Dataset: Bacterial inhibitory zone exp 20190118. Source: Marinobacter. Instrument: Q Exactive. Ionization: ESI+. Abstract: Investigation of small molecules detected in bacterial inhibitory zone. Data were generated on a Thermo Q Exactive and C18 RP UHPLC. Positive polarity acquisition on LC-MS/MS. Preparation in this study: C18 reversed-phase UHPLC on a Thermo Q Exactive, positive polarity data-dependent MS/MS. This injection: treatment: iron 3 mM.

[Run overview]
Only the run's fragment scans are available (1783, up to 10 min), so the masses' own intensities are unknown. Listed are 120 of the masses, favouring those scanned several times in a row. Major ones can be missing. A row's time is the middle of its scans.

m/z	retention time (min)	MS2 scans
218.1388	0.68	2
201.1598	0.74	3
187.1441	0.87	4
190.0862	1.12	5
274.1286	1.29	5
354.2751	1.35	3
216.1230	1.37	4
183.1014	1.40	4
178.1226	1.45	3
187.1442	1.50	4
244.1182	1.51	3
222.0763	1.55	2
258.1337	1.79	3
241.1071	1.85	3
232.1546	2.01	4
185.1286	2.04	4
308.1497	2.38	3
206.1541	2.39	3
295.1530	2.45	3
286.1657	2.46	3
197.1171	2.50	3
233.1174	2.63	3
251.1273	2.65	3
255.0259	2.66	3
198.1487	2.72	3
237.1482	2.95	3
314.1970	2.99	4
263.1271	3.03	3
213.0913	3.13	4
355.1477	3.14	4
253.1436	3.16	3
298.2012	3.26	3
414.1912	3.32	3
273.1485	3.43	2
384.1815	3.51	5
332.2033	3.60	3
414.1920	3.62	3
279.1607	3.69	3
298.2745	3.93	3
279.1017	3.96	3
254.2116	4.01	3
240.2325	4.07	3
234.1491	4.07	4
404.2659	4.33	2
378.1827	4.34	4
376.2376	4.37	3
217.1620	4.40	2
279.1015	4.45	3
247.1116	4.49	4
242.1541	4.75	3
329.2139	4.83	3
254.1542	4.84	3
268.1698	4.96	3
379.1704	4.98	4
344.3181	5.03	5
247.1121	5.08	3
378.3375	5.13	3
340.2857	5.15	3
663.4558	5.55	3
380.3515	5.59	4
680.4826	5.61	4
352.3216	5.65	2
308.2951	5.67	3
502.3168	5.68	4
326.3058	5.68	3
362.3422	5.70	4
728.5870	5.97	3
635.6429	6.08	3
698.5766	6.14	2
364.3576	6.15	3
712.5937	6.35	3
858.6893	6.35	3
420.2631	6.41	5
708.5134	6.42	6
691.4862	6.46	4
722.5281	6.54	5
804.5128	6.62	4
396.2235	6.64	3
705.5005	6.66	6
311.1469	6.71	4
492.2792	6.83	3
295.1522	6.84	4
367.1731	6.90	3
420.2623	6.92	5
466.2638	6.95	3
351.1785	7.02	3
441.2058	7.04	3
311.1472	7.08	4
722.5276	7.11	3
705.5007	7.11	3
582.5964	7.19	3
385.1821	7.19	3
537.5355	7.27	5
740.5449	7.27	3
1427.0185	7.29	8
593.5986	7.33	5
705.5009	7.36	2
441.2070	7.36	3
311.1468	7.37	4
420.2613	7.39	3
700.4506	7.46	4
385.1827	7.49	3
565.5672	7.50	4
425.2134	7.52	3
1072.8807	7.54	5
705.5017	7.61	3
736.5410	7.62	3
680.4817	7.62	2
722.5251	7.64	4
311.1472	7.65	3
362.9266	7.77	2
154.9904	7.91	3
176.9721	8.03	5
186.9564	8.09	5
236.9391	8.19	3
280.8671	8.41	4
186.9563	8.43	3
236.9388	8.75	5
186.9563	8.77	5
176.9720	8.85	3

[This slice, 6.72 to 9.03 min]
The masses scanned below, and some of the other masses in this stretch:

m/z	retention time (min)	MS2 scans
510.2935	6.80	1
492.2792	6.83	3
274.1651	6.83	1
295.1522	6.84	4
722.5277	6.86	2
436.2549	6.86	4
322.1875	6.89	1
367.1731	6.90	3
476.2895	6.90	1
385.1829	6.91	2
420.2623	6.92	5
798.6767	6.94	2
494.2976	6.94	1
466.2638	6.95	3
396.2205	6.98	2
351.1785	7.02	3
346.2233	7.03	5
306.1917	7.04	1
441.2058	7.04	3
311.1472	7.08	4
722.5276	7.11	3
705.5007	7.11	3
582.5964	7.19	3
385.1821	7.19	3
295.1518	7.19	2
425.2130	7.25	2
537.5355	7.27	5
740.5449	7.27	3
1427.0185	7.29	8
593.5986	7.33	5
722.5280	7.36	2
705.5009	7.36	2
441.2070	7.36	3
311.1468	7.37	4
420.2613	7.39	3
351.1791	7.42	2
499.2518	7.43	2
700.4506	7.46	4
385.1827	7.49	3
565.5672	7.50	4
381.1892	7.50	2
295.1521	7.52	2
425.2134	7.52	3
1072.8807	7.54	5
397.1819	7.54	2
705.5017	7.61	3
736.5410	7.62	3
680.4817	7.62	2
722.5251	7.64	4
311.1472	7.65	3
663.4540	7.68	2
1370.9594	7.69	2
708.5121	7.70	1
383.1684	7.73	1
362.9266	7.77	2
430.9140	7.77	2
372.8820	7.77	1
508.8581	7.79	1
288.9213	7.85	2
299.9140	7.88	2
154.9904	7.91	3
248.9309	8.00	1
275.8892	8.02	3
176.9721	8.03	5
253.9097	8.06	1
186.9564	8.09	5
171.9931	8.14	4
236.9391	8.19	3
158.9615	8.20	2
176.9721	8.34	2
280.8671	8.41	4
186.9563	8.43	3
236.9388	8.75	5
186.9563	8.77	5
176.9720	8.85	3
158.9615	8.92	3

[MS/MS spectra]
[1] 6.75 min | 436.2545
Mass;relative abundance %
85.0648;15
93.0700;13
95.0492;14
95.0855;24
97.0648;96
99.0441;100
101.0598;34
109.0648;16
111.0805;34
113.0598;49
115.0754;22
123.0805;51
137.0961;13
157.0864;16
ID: Assigned ions: 113.0598 C6H9O2+, 101.0598 C5H9O2+, 99.0441 C5H7O2+, 97.0648 C6H9O+. Likely formula C20H34O9 ([M+NH4]+, ion C20H38NO9+).

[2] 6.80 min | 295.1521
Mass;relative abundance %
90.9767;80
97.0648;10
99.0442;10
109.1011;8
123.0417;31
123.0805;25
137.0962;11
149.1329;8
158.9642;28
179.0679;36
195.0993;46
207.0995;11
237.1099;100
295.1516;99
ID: Best ion formula, uncertain: C14H24NaO5+.

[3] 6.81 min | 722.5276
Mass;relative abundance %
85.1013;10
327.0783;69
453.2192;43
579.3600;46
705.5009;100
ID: Neutral losses: NH3 to 705.5009. Best ion formula, uncertain: C45H73NO4P+.
Possible structures for C45H69O4P [M+NH4]+ (probability):
  tris(4-nonylphenyl) phosphate, CCCCCCCCCc1ccc(OP(=O)(Oc2ccc(CCCCCCCCC)cc2)Oc2ccc(CCCCCCCCC)cc2)cc1: 0.20
  tris(2-nonylphenyl) phosphate, CCCCCCCCCc1ccccc1OP(=O)(Oc1ccccc1CCCCCCCCC)Oc1ccccc1CCCCCCCCC: 0.05
  (3-nonylphenyl) bis(4-nonylphenyl) phosphate, CCCCCCCCCc1ccc(OP(=O)(Oc2ccc(CCCCCCCCC)cc2)Oc2cccc(CCCCCCCCC)c2)cc1: 0.03
  CC(C)CCCCCCc1ccc(OP(=O)(Oc2ccc(CCCCCCC(C)C)cc2)Oc2ccc(CCCCCCC(C)C)cc2)cc1 (in silico): 0.03
  not listed: 0.69

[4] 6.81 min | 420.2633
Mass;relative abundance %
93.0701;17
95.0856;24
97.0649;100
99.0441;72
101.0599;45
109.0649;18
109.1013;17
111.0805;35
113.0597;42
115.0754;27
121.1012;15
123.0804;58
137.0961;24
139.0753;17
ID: Low-mass fragments fit 121.1012 C9H13+, 109.1013 C8H13+, 95.0856 C7H11+, 93.0701 C7H9+.

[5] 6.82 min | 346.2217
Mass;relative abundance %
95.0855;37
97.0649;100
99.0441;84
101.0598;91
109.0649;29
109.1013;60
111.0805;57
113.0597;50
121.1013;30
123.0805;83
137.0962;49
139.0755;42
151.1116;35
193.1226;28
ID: Assigned ions: 109.1013 C8H13+, 101.0598 C5H9O2+, 99.0441 C5H7O2+, 97.0649 C6H9O+. Likely formula C17H28O6 ([M+NH4]+, ion C17H32NO6+).

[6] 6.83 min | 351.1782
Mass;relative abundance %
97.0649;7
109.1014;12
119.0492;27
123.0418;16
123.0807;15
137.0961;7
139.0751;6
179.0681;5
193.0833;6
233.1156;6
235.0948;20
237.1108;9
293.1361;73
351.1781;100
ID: Likely formula C17H28O6 ([M+Na]+, ion C17H28NaO6+). This scan alone may not settle the call.

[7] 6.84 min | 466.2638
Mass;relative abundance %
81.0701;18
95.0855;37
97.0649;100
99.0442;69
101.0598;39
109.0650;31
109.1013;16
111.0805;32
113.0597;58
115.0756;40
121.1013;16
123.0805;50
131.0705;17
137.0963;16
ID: Likely formula C21H36O10 ([M+NH4]+, ion C21H40NO10+). This scan alone may not settle the call.

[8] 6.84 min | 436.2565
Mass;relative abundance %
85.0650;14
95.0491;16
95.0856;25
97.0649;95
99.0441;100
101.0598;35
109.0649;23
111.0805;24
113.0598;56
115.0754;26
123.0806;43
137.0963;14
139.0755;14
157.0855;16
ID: Fragment formulas: 113.0598 C6H9O2+, 101.0598 C5H9O2+, 99.0441 C5H7O2+, 97.0649 C6H9O+. Likely formula C20H34O9 ([M+NH4]+, ion C20H38NO9+).

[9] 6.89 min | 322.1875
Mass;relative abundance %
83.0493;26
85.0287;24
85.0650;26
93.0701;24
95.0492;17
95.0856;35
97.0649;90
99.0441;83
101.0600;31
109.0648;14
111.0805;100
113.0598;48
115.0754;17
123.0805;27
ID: Likely formula C14H24O7 ([M+NH4]+, ion C14H28NO7+).

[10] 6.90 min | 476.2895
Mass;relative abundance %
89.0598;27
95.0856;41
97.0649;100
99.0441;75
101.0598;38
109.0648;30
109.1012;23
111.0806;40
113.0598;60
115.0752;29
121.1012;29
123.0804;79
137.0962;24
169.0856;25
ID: Likely formula C23H38O9 ([M+NH4]+, ion C23H42NO9+).

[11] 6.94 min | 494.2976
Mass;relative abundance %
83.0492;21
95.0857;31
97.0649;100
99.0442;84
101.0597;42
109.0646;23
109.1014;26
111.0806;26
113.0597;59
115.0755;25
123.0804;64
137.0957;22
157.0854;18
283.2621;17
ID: Likely formula C23H40O10 ([M+NH4]+, ion C23H44NO10+).

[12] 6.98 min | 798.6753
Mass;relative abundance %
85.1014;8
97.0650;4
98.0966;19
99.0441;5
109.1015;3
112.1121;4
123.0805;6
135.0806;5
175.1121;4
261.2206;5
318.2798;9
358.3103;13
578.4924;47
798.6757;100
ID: Low-mass fragments fit 112.1121 C7H14N+, 109.1015 C8H13+, 98.0966 C6H12N+, 85.1014 C6H13+.

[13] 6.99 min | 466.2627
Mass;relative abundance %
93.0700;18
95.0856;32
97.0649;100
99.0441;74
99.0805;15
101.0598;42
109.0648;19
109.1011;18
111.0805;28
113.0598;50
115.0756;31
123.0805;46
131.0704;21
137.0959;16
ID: Peaks explained: 113.0598 C6H9O2+, 99.0441 C5H7O2+, 97.0649 C6H9O+. Likely formula C21H36O10 ([M+NH4]+, ion C21H40NO10+).

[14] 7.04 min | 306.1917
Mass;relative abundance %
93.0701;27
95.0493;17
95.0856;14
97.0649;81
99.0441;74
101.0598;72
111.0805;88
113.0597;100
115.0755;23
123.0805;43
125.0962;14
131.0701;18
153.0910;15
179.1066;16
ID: Assigned ions: 113.0597 C6H9O2+, 111.0805 C7H11O+, 101.0598 C5H9O2+, 99.0441 C5H7O2+, 97.0649 C6H9O+, 93.0701 C7H9+. Likely formula C14H24O6 ([M+NH4]+, ion C14H28NO6+).

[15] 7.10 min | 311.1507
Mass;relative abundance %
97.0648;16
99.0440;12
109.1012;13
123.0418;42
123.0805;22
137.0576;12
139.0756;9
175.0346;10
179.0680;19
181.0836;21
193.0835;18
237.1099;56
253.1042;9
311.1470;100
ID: Comes out with scan 14, and the two masses fit one molecule, C14H24O6, as [M+NH4]+ there and [M+Na]+ here. Going by this scan only: Best ion formula, uncertain: C16H23O6+. The call may need more than this one scan.

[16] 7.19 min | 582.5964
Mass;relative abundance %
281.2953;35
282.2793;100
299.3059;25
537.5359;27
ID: Neutral losses: C2H7N to 537.5359. Fragment formulas: 537.5359 C34H69N2O2+, 299.3059 C18H39N2O+, 282.2793 C18H36NO+, 281.2953 C18H37N2+. [M+NH4]+ of C36H72N2O2; a weak lead is N-[2-(hexadecanoylamino)ethyl]octadecanamide, CCCCCCCCCCCCCCCCCC(=O)NCCNC(=O)CCCCCCCCCCCCCCC or something close to it.

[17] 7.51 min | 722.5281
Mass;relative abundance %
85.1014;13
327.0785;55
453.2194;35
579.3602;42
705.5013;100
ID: Neutral losses: NH3 to 705.5013. Best ion formula, uncertain: C45H73NO4P+.
Possible structures for C45H69O4P [M+NH4]+ (probability):
  tris(4-nonylphenyl) phosphate, CCCCCCCCCc1ccc(OP(=O)(Oc2ccc(CCCCCCCCC)cc2)Oc2ccc(CCCCCCCCC)cc2)cc1: 0.20
  tris(2-nonylphenyl) phosphate, CCCCCCCCCc1ccccc1OP(=O)(Oc1ccccc1CCCCCCCCC)Oc1ccccc1CCCCCCCCC: 0.05
  (3-nonylphenyl) bis(4-nonylphenyl) phosphate, CCCCCCCCCc1ccc(OP(=O)(Oc2ccc(CCCCCCCCC)cc2)Oc2cccc(CCCCCCCCC)c2)cc1: 0.03
  CC(C)CCCCCCc1ccc(OP(=O)(Oc2ccc(CCCCCCC(C)C)cc2)Oc2ccc(CCCCCCC(C)C)cc2)cc1 (in silico): 0.03
  not listed: 0.69

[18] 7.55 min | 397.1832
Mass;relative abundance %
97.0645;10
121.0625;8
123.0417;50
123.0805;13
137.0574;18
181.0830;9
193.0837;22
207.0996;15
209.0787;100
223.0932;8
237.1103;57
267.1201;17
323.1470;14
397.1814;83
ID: Likely formula C18H30O8 ([M+Na]+, ion C18H30NaO8+).

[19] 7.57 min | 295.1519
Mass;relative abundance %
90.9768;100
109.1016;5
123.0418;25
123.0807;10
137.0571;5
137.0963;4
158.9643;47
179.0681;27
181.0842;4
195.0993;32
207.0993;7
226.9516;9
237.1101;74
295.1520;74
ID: Best ion formula, uncertain: C14H24NaO5+.

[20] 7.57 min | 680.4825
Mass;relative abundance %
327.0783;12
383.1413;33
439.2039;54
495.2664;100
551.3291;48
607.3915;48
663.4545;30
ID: [M+NH4]+ of C42H63O4P: Tris(2,4-di-tert-butylphenyl)phosphate, CC(C)(C)c1ccc(OP(=O)(Oc2ccc(C(C)(C)C)cc2C(C)(C)C)Oc2ccc(C(C)(C)C)cc2C(C)(C)C)c(C(C)(C)C)c1, or an isomer much like it. Likely class: Organic phosphoric acids and derivatives.
Possible structures for C42H63O4P [M+NH4]+ (probability):
  Tris(2,4-di-tert-butylphenyl)phosphate, CC(C)(C)c1ccc(OP(=O)(Oc2ccc(C(C)(C)C)cc2C(C)(C)C)Oc2ccc(C(C)(C)C)cc2C(C)(C)C)c(C(C)(C)C)c1: 0.42
  not listed: 0.58

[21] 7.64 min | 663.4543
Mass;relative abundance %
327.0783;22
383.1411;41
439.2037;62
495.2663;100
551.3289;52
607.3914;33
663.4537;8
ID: Appears at about the same time as scan 20, and together they fit one molecule, C42H63O4P, as [M+NH4]+ there and [M+H]+ here. Losses: C4H8 (butene) to 607.3914. Tris(2,4-di-tert-butylphenyl)phosphate, C42H63O4P, [M+H]+, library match (level 2). SMILES CC(C)(C)c1cc(C(C)(C)C)ccc1OP(=O)(Oc1ccc(C(C)(C)C)cc1C(C)(C)C)Oc1ccc(C(C)(C)C)cc1C(C)(C)C

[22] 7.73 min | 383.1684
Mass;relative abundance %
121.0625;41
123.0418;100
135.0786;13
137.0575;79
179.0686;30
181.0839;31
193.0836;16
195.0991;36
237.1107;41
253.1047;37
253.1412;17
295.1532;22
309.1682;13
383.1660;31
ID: Neutral losses: C2H2O3 to 309.1682, C6H10O4 to 237.1107. Likely formula C17H28O8 ([M+Na]+, ion C17H28NaO8+).

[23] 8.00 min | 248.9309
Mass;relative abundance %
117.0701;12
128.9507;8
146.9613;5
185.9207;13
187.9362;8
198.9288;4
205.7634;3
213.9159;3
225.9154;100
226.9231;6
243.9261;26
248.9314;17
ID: Reads as inorganic or metal-containing ion.

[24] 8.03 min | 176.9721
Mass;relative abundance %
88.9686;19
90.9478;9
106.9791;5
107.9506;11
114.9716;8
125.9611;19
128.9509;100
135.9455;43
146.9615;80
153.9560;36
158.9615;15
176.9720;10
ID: Reads as inorganic or metal-containing ion.

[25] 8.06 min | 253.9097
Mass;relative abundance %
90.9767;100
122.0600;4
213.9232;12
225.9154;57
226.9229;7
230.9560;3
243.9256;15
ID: Reads as inorganic or metal-containing ion.

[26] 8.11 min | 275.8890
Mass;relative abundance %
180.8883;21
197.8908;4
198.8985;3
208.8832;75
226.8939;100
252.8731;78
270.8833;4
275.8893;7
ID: Reads as inorganic or metal-containing ion.

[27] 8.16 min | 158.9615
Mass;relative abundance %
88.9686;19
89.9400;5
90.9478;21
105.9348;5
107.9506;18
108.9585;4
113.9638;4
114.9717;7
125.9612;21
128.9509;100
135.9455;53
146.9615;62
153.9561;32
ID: Reads as salt cluster ion.

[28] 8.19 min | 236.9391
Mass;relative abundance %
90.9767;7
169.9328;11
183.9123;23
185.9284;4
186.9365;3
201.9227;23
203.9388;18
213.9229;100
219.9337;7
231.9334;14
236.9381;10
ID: Reads as inorganic or metal-containing ion.

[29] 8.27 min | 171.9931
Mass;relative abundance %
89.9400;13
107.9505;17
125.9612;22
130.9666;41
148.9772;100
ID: Reads as inorganic or metal-containing ion.

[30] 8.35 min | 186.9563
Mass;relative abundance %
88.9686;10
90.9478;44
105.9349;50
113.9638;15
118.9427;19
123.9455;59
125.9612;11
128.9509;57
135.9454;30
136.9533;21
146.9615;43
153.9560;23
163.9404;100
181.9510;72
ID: Reads as inorganic or metal-containing ion.

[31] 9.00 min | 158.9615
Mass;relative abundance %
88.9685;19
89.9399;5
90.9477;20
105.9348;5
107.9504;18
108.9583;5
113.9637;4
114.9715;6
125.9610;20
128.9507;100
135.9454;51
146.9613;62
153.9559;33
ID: Reads as salt cluster ion.

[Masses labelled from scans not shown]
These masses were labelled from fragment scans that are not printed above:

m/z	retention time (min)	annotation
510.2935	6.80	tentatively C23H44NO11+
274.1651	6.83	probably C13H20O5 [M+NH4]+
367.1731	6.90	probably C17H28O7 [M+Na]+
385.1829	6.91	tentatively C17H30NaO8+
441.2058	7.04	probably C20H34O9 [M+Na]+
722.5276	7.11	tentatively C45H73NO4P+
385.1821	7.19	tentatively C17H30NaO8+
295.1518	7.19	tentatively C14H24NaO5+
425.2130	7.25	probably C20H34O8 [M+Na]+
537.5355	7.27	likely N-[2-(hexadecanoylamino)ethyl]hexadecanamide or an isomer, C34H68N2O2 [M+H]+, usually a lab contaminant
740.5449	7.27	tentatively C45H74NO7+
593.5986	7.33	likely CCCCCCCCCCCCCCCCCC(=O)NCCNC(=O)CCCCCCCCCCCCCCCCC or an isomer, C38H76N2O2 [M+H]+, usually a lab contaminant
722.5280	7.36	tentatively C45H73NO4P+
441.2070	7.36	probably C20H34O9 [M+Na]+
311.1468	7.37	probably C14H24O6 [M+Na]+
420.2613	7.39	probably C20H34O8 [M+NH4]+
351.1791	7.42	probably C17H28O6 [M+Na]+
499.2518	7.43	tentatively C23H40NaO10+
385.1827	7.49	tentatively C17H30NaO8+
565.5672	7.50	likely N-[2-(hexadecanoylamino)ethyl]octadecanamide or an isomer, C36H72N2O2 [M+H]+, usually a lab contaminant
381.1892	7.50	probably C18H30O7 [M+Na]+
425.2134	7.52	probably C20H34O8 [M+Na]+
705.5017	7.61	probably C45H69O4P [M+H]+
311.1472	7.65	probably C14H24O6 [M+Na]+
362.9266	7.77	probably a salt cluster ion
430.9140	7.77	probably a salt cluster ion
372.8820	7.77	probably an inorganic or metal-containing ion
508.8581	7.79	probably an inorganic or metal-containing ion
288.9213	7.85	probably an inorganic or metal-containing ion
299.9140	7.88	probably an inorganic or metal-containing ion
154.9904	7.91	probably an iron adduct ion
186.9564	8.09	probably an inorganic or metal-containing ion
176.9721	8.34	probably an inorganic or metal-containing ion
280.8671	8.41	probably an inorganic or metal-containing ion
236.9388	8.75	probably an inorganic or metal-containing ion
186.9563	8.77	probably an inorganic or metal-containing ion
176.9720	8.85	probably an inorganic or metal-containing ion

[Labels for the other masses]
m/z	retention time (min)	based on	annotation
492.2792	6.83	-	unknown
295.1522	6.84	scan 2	tentatively C14H24NaO5+
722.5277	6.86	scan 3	tentatively C45H73NO4P+
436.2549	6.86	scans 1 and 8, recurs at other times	probably C20H34O9 [M+NH4]+ (perhaps background, or a peak's tail)
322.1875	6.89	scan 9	probably C14H24O7 [M+NH4]+
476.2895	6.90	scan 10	probably C23H38O9 [M+NH4]+
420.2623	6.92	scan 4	unknown
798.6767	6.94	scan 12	unknown
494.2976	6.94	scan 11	probably C23H40O10 [M+NH4]+
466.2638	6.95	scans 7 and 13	probably C21H36O10 [M+NH4]+
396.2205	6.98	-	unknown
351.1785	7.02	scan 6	probably C17H28O6 [M+Na]+
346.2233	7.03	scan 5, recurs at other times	probably C17H28O6 [M+NH4]+ (perhaps background, or a peak's tail)
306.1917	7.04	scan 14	probably C14H24O6 [M+NH4]+
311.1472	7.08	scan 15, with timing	tentatively C16H23O6+, though it may just be [M+Na]+ of the molecule that gives 306.1917 (C14H24O6)
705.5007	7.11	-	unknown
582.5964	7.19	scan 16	tentatively N-[2-(hexadecanoylamino)ethyl]octadecanamide or an isomer, C36H72N2O2 [M+NH4]+, usually a lab contaminant
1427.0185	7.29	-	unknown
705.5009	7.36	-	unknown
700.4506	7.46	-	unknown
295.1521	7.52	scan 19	tentatively C14H24NaO5+
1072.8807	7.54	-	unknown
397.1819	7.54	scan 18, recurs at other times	probably C18H30O8 [M+Na]+ (perhaps background, or a peak's tail)
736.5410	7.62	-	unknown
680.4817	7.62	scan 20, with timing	probably [M+NH4]+ of the molecule that gives 663.4540 (putatively Tris(2,4-di-tert-butylphenyl)phosphate), usually a lab contaminant
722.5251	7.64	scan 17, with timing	probably [M+NH4]+ of the molecule that gives 705.5017 (C45H69O4P)
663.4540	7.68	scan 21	putatively Tris(2,4-di-tert-butylphenyl)phosphate, C42H63O4P [M+H]+, usually a lab contaminant
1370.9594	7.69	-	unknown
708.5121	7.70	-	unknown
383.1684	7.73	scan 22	probably C17H28O8 [M+Na]+
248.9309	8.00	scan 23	probably an inorganic or metal-containing ion
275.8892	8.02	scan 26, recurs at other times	probably an inorganic or metal-containing ion (perhaps background, or a peak's tail)
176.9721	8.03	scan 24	probably an inorganic or metal-containing ion
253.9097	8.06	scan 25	probably an inorganic or metal-containing ion
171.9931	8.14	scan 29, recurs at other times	probably an inorganic or metal-containing ion (perhaps background, or a peak's tail)
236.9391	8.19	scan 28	probably an inorganic or metal-containing ion
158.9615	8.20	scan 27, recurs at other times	probably a salt cluster ion (perhaps background, or a peak's tail)
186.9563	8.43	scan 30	probably an inorganic or metal-containing ion
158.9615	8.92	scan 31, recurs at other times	probably a salt cluster ion (perhaps background, or a peak's tail)

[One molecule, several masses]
- At 7.61 min, 2 masses probably come from one molecule, C45H69O4P: 705.5017 [M+H]+ and 722.5251 [M+NH4]+.
- At 7.68 min, 2 masses probably come from one molecule, putatively Tris(2,4-di-tert-butylphenyl)phosphate (C42H63O4P), usually a lab contaminant: 663.4540 [M+H]+ and 680.4817 [M+NH4]+.